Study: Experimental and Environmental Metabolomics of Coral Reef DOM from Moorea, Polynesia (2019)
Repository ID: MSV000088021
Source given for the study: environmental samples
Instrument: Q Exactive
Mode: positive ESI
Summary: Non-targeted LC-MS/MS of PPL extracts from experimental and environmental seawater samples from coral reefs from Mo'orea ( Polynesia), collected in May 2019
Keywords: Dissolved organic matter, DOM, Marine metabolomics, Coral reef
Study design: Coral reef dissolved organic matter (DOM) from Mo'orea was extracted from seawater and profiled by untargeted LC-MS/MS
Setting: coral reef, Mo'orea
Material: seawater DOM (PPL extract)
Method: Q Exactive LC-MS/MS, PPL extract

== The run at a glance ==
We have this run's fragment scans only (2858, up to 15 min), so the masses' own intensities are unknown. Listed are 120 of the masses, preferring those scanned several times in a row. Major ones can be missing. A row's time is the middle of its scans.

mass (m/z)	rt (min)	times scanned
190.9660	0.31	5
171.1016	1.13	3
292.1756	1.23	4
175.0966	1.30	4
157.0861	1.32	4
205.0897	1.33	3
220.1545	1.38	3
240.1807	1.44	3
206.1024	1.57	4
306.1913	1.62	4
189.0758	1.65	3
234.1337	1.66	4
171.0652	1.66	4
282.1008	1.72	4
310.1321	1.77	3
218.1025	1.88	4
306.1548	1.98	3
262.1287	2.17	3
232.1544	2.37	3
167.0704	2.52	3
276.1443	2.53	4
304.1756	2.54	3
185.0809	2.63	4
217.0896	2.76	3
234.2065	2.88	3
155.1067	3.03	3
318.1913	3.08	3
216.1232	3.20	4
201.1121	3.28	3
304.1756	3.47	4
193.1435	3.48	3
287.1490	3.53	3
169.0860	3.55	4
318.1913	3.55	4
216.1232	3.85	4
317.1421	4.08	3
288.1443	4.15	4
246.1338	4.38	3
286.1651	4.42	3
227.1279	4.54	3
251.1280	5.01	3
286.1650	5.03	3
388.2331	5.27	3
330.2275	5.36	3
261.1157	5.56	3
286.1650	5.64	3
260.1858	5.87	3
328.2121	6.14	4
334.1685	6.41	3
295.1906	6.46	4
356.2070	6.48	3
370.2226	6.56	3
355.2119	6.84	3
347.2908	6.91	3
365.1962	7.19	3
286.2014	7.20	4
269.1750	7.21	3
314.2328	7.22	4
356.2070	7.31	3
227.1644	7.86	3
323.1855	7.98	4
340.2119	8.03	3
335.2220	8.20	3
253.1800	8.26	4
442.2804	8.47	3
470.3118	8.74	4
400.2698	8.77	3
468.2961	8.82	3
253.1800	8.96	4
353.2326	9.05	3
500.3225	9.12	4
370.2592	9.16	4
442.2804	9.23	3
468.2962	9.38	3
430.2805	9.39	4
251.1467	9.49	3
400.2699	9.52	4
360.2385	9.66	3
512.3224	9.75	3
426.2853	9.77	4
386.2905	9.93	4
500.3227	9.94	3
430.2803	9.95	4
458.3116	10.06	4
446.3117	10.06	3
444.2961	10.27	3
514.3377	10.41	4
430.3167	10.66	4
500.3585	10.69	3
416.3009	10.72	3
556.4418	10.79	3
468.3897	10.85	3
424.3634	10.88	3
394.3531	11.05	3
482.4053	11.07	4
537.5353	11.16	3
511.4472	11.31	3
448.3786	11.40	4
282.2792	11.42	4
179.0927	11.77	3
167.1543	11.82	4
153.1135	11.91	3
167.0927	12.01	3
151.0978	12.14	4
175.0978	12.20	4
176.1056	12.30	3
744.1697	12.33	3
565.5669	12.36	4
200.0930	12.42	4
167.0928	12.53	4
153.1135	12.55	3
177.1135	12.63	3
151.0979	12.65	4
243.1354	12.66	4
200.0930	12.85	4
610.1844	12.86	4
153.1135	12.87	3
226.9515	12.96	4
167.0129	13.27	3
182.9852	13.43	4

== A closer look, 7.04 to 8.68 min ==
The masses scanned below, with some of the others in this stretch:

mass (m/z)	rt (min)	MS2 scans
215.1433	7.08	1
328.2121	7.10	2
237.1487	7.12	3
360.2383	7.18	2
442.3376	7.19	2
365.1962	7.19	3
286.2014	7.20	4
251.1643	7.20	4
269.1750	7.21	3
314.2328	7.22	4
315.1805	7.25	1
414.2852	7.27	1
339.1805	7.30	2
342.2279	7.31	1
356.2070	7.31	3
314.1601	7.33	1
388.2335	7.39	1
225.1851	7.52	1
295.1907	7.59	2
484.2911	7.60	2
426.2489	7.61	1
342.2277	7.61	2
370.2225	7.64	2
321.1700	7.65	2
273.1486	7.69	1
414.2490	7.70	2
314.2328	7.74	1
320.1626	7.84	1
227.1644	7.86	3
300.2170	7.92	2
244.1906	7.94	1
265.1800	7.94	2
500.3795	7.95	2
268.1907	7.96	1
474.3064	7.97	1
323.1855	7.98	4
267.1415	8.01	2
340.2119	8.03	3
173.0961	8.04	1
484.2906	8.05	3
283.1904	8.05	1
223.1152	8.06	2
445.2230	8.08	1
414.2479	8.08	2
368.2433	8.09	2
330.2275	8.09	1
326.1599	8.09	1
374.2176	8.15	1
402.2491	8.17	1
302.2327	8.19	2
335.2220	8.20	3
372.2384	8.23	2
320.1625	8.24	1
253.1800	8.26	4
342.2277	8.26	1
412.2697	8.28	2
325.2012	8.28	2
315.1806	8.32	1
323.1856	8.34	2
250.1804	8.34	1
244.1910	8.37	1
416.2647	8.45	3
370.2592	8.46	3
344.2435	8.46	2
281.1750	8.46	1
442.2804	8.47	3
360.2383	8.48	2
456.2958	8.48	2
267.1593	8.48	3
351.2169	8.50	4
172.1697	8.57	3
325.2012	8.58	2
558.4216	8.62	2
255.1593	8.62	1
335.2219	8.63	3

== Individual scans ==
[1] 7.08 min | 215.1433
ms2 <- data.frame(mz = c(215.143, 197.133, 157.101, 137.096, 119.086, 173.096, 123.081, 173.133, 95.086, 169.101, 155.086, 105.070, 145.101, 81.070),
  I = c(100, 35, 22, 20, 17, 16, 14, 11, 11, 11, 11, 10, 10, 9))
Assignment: Ion formula C15H19O+; adduct and structure open. (p = 1.00)

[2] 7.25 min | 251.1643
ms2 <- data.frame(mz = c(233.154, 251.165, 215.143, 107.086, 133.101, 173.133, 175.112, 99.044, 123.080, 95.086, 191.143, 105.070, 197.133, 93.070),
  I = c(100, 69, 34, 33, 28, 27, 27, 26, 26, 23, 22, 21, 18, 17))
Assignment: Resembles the [M+H]+ spectrum of 7-methylidene-10-oxo-4-propan-2-ylundec-5-enoic acid (C=C(C=CC(CCC(=O)O)C(C)C)CCC(C)=O, m/z 253.1798); the precursor differs by -H2. 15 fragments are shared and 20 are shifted. So [M+H]+ of C15H22O3. The link is tentative.

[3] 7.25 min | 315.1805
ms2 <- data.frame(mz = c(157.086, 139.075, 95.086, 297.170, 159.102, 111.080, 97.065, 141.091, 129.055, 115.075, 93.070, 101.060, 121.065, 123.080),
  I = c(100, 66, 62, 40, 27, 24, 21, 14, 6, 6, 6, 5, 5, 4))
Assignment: Ion formula C16H27O6+; adduct and structure open. (p = 1.00)

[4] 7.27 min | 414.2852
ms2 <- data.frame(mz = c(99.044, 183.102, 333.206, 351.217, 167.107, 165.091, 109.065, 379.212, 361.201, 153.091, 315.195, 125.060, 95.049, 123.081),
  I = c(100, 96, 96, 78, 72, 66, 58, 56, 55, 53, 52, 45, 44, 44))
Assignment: C22H40NO6+; most likely C22H36O6 as [M+NH4]+. No structure assigned. (p = 0.89)

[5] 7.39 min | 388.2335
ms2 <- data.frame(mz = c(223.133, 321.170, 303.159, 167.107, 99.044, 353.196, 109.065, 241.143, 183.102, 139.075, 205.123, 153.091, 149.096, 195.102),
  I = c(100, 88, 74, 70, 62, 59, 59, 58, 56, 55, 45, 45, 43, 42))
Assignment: Best ion formula, uncertain: C19H34NO7+. (p = 0.57)

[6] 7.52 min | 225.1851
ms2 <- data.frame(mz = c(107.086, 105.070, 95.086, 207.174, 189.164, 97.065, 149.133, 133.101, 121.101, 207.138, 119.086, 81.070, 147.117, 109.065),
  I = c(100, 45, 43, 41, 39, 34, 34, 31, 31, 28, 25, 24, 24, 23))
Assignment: Ion formula C14H25O2+; adduct and structure open. (p = 1.00)

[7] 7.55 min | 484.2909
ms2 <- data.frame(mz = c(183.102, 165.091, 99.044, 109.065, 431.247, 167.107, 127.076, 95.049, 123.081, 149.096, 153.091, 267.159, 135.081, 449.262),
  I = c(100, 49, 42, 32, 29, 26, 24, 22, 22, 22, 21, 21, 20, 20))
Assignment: C25H42NO8+; most likely C25H38O8 as [M+NH4]+. No structure assigned. (p = 0.96)

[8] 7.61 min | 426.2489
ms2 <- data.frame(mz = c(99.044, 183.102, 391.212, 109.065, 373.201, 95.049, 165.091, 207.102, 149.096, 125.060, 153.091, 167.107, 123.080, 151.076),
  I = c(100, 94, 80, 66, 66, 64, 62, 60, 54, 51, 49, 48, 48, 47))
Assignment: Ion formula C22H36NO7+; adduct and structure open. (p = 1.00)

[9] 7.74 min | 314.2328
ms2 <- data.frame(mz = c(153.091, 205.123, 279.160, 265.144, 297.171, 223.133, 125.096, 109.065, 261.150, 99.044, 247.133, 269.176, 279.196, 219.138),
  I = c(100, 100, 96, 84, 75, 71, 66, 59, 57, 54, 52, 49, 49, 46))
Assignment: Losses from the precursor: H2O + NH3 to 279.196, C2H7N to 269.176. Ion formula C17H32NO4+; adduct and structure open. This scan alone may not settle the call. (p = 0.96)

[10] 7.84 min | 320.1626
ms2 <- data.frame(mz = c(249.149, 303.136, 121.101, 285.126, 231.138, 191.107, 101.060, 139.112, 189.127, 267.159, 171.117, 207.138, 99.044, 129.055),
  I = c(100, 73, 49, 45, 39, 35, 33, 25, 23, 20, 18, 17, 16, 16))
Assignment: Ion formula C15H27ClNO4+; adduct and structure open. (p = 0.91)

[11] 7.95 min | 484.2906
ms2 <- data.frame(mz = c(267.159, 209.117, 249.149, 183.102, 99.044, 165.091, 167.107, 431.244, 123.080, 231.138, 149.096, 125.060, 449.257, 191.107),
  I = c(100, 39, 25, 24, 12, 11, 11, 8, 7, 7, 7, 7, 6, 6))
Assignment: C25H42NO8+; most likely C25H38O8 as [M+NH4]+. No structure assigned. (p = 0.95)

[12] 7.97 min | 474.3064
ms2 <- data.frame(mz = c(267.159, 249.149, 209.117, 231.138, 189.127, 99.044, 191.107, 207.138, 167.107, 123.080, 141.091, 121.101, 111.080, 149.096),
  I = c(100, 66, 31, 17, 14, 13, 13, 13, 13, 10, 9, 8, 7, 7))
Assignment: C24H44NO8+; most likely C24H40O8 as [M+NH4]+. No structure assigned. (p = 0.90)

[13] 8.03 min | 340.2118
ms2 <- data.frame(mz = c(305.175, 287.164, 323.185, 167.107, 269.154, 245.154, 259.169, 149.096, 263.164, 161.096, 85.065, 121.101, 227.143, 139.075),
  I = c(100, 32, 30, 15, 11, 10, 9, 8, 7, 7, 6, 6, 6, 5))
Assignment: Level 3: related to the [M+NH4]+ ion of Isolactarorufin, CC1(C)CC2C(C1)C(C)(O)C13CC1(COC3=O)C2O, with +C3H4O (+56.0262 Da). 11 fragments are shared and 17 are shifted. Ion C18H30NO5+, neutral C18H26O5. The scaffold is a hypothesis.

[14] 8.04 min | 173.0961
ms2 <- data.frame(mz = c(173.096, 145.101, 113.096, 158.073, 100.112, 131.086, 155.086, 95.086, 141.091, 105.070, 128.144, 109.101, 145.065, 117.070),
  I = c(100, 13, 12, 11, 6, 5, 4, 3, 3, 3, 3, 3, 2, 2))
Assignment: Ion formula C12H13O+; adduct and structure open. (p = 0.99)

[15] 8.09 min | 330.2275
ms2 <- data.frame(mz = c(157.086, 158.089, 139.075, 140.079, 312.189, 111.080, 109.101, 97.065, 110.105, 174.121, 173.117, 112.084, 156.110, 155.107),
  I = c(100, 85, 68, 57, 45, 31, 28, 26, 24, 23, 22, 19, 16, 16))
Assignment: Best ion formula, uncertain: C17H32NO5+. (p = 0.85)

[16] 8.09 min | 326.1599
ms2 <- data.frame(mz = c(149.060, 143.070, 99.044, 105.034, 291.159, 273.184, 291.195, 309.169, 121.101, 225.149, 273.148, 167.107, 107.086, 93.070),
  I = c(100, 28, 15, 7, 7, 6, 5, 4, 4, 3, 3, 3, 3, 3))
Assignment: C16H24NO6+; most likely C16H20O6 as [M+NH4]+. No structure assigned. (p = 0.93). Class: Benzene and substituted derivatives.
Possible structures for C16H20O6 [M+NH4]+ (probability):
  CC(=O)CCC(=O)OCCOCCOC(=O)c1ccccc1 (in silico) 0.20
  not listed 0.80

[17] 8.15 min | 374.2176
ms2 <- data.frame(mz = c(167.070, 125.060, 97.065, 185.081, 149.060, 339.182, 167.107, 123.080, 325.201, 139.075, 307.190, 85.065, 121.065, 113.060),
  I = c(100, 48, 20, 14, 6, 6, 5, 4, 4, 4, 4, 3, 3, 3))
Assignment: C18H32NO7+; most likely C18H28O7 as [M+NH4]+. No structure assigned. (p = 0.98)

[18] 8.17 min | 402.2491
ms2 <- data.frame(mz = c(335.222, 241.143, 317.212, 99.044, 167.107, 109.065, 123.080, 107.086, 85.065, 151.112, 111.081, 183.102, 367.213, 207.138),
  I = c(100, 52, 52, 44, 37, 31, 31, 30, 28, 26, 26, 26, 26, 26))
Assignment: Losses from the precursor: H2O + NH3 to 367.213. C20H36NO7+; most likely C20H32O7 as [M+NH4]+. No structure assigned. (p = 0.72)

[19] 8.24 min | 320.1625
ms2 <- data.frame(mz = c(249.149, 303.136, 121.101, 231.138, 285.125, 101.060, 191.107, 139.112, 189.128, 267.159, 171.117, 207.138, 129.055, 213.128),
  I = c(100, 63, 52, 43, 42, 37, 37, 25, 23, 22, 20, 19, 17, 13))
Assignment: Ion formula C15H27ClNO4+; adduct and structure open. (p = 0.91)

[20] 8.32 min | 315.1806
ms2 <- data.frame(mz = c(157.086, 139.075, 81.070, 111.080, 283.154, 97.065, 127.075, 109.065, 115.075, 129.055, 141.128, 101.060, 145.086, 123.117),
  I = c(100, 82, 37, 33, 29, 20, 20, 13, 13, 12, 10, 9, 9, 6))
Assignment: Losses from the precursor: CH4O to 283.154. C16H27O6+; most likely C16H26O6 as [M+H]+. No structure assigned. (p = 0.83)

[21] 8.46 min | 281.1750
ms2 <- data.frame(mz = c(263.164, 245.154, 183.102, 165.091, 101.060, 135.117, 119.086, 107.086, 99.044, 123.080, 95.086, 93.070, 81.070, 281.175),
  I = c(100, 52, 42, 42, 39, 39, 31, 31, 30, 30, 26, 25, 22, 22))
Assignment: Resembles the [M+H]+ spectrum of 7-methylidene-10-oxo-4-propan-2-ylundec-5-enoic acid (C=C(C=CC(CCC(=O)O)C(C)C)CCC(C)=O, m/z 253.1798); the precursor differs by +CO. 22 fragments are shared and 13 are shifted. That gives C16H24O4 ([M+H]+). Treat the relationship as a lead only.

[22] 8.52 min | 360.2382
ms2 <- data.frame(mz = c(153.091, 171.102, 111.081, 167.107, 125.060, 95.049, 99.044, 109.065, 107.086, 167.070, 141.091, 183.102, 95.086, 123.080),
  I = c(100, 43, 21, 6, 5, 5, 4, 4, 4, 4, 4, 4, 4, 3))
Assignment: Best ion formula, uncertain: C18H34NO6+. (p = 0.86)

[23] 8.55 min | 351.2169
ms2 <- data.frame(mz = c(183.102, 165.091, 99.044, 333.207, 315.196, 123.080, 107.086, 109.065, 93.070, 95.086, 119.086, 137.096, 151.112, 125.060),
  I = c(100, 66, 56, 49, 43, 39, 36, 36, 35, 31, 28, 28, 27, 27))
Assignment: Ion formula C20H31O5+; adduct and structure open. (p = 1.00)

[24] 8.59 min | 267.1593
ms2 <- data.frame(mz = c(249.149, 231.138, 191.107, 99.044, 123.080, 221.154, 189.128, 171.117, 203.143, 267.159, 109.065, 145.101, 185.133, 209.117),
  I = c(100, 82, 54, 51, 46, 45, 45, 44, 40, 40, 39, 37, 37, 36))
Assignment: Ion formula C15H23O4+; adduct and structure open. (p = 1.00)

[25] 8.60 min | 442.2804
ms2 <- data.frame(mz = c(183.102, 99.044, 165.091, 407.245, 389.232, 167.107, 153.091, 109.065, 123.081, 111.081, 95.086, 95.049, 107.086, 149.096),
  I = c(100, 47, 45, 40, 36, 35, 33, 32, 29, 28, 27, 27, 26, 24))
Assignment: C23H40NO7+; most likely C23H36O7 as [M+NH4]+. No structure assigned. (p = 0.95)

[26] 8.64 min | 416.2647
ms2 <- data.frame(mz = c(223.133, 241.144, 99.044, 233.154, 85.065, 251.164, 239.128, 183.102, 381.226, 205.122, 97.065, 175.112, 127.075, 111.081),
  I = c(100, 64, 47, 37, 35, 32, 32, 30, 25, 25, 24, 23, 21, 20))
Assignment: C21H38NO7+; most likely C21H34O7 as [M+NH4]+. No structure assigned. (p = 0.96)

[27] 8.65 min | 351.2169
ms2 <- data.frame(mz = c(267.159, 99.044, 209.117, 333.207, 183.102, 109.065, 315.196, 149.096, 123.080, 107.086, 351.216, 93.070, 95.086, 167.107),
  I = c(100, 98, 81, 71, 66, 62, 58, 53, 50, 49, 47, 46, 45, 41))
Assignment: Ion formula C20H31O5+; adduct and structure open. (p = 1.00)

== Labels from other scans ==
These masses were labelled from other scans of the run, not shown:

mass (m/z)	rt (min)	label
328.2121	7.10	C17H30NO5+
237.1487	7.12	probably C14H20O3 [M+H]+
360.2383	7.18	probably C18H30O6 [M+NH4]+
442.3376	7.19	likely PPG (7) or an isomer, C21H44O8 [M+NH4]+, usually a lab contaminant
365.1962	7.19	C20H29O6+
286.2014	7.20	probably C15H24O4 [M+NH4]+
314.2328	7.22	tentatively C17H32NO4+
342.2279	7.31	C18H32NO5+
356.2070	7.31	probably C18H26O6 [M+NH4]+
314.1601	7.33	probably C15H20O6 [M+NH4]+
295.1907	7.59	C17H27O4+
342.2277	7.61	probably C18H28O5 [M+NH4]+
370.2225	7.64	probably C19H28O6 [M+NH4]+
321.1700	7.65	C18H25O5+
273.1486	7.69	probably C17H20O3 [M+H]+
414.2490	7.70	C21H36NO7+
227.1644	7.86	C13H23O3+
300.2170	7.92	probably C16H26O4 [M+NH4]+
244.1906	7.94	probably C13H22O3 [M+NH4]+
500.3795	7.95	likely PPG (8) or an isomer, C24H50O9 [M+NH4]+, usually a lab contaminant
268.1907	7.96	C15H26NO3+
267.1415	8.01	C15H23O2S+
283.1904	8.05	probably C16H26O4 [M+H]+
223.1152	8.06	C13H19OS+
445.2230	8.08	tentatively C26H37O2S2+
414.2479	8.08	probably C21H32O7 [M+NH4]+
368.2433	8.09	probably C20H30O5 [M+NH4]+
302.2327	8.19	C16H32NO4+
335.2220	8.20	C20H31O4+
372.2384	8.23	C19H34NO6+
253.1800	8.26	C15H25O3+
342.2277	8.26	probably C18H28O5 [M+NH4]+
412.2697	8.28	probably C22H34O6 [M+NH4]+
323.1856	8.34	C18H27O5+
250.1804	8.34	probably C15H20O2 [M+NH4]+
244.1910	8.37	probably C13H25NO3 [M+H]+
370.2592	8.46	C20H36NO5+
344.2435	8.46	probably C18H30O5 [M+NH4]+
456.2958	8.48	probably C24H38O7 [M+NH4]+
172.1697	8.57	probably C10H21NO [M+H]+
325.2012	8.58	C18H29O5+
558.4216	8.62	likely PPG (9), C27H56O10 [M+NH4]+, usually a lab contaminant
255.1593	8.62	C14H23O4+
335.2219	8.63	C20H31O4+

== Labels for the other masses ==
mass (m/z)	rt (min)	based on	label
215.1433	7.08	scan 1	C15H19O+
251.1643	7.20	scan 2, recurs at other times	probably C15H22O3 [M+H]+ (perhaps background, or a peak's tail)
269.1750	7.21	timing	probably [M+H]+ of the molecule that gives 286.2014 (C15H24O4)
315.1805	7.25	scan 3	C16H27O6+
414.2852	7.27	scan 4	probably C22H36O6 [M+NH4]+
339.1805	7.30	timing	probably [M+H]+ of the molecule that gives 356.2070 (C18H26O6)
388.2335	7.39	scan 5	tentatively C19H34NO7+
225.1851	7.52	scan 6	C14H25O2+
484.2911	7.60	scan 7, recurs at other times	probably C25H38O8 [M+NH4]+ (perhaps background, or a peak's tail)
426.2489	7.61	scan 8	C22H36NO7+
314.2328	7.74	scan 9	probably C17H32NO4+
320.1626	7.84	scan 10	C15H27ClNO4+
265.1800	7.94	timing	probably [M+H-H2O]+ of the molecule that gives 300.2170 (C16H26O4)
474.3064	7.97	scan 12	probably C24H40O8 [M+NH4]+
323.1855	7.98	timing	probably [M+H]+ of the molecule that gives 340.2119 (C18H26O5)
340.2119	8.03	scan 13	probably C18H26O5 [M+NH4]+
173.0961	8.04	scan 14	C12H13O+
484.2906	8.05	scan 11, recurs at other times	probably C25H38O8 [M+NH4]+ (perhaps background, or a peak's tail)
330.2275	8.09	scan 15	tentatively C17H32NO5+
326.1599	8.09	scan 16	probably C16H20O6 [M+NH4]+
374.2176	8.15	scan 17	probably C18H28O7 [M+NH4]+
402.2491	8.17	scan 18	probably C20H32O7 [M+NH4]+
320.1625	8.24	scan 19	C15H27ClNO4+
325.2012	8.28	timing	probably [M+H]+ of the molecule that gives 342.2277 (C18H28O5)
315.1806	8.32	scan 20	probably C16H26O6 [M+H]+
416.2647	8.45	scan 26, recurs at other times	probably C21H34O7 [M+NH4]+ (perhaps background, or a peak's tail)
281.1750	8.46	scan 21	probably C16H24O4 [M+H]+
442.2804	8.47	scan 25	probably C23H36O7 [M+NH4]+
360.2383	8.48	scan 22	tentatively C18H34NO6+
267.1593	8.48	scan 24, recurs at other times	C15H23O4+ (perhaps background, or a peak's tail)
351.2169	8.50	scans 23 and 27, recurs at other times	C20H31O5+ (perhaps background, or a peak's tail)

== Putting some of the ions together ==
- At 7.20 min, 2 masses probably come from one molecule, C15H24O4: 286.2014 [M+NH4]+ and 269.1750 [M+H]+.
- At 7.31 min, 2 masses probably come from one molecule, C18H26O6: 356.2070 [M+NH4]+ and 339.1805 [M+H]+.
- At 7.92 min, 2 masses probably come from one molecule, C16H26O4: 300.2170 [M+NH4]+ and 265.1800 [M+H-H2O]+.
- At 8.03 min, 2 masses probably come from one molecule, C18H26O5: 340.2119 [M+NH4]+ and 323.1855 [M+H]+.
- At 8.26 min, 2 masses probably come from one molecule, C18H28O5: 342.2277 [M+NH4]+ and 325.2012 [M+H]+.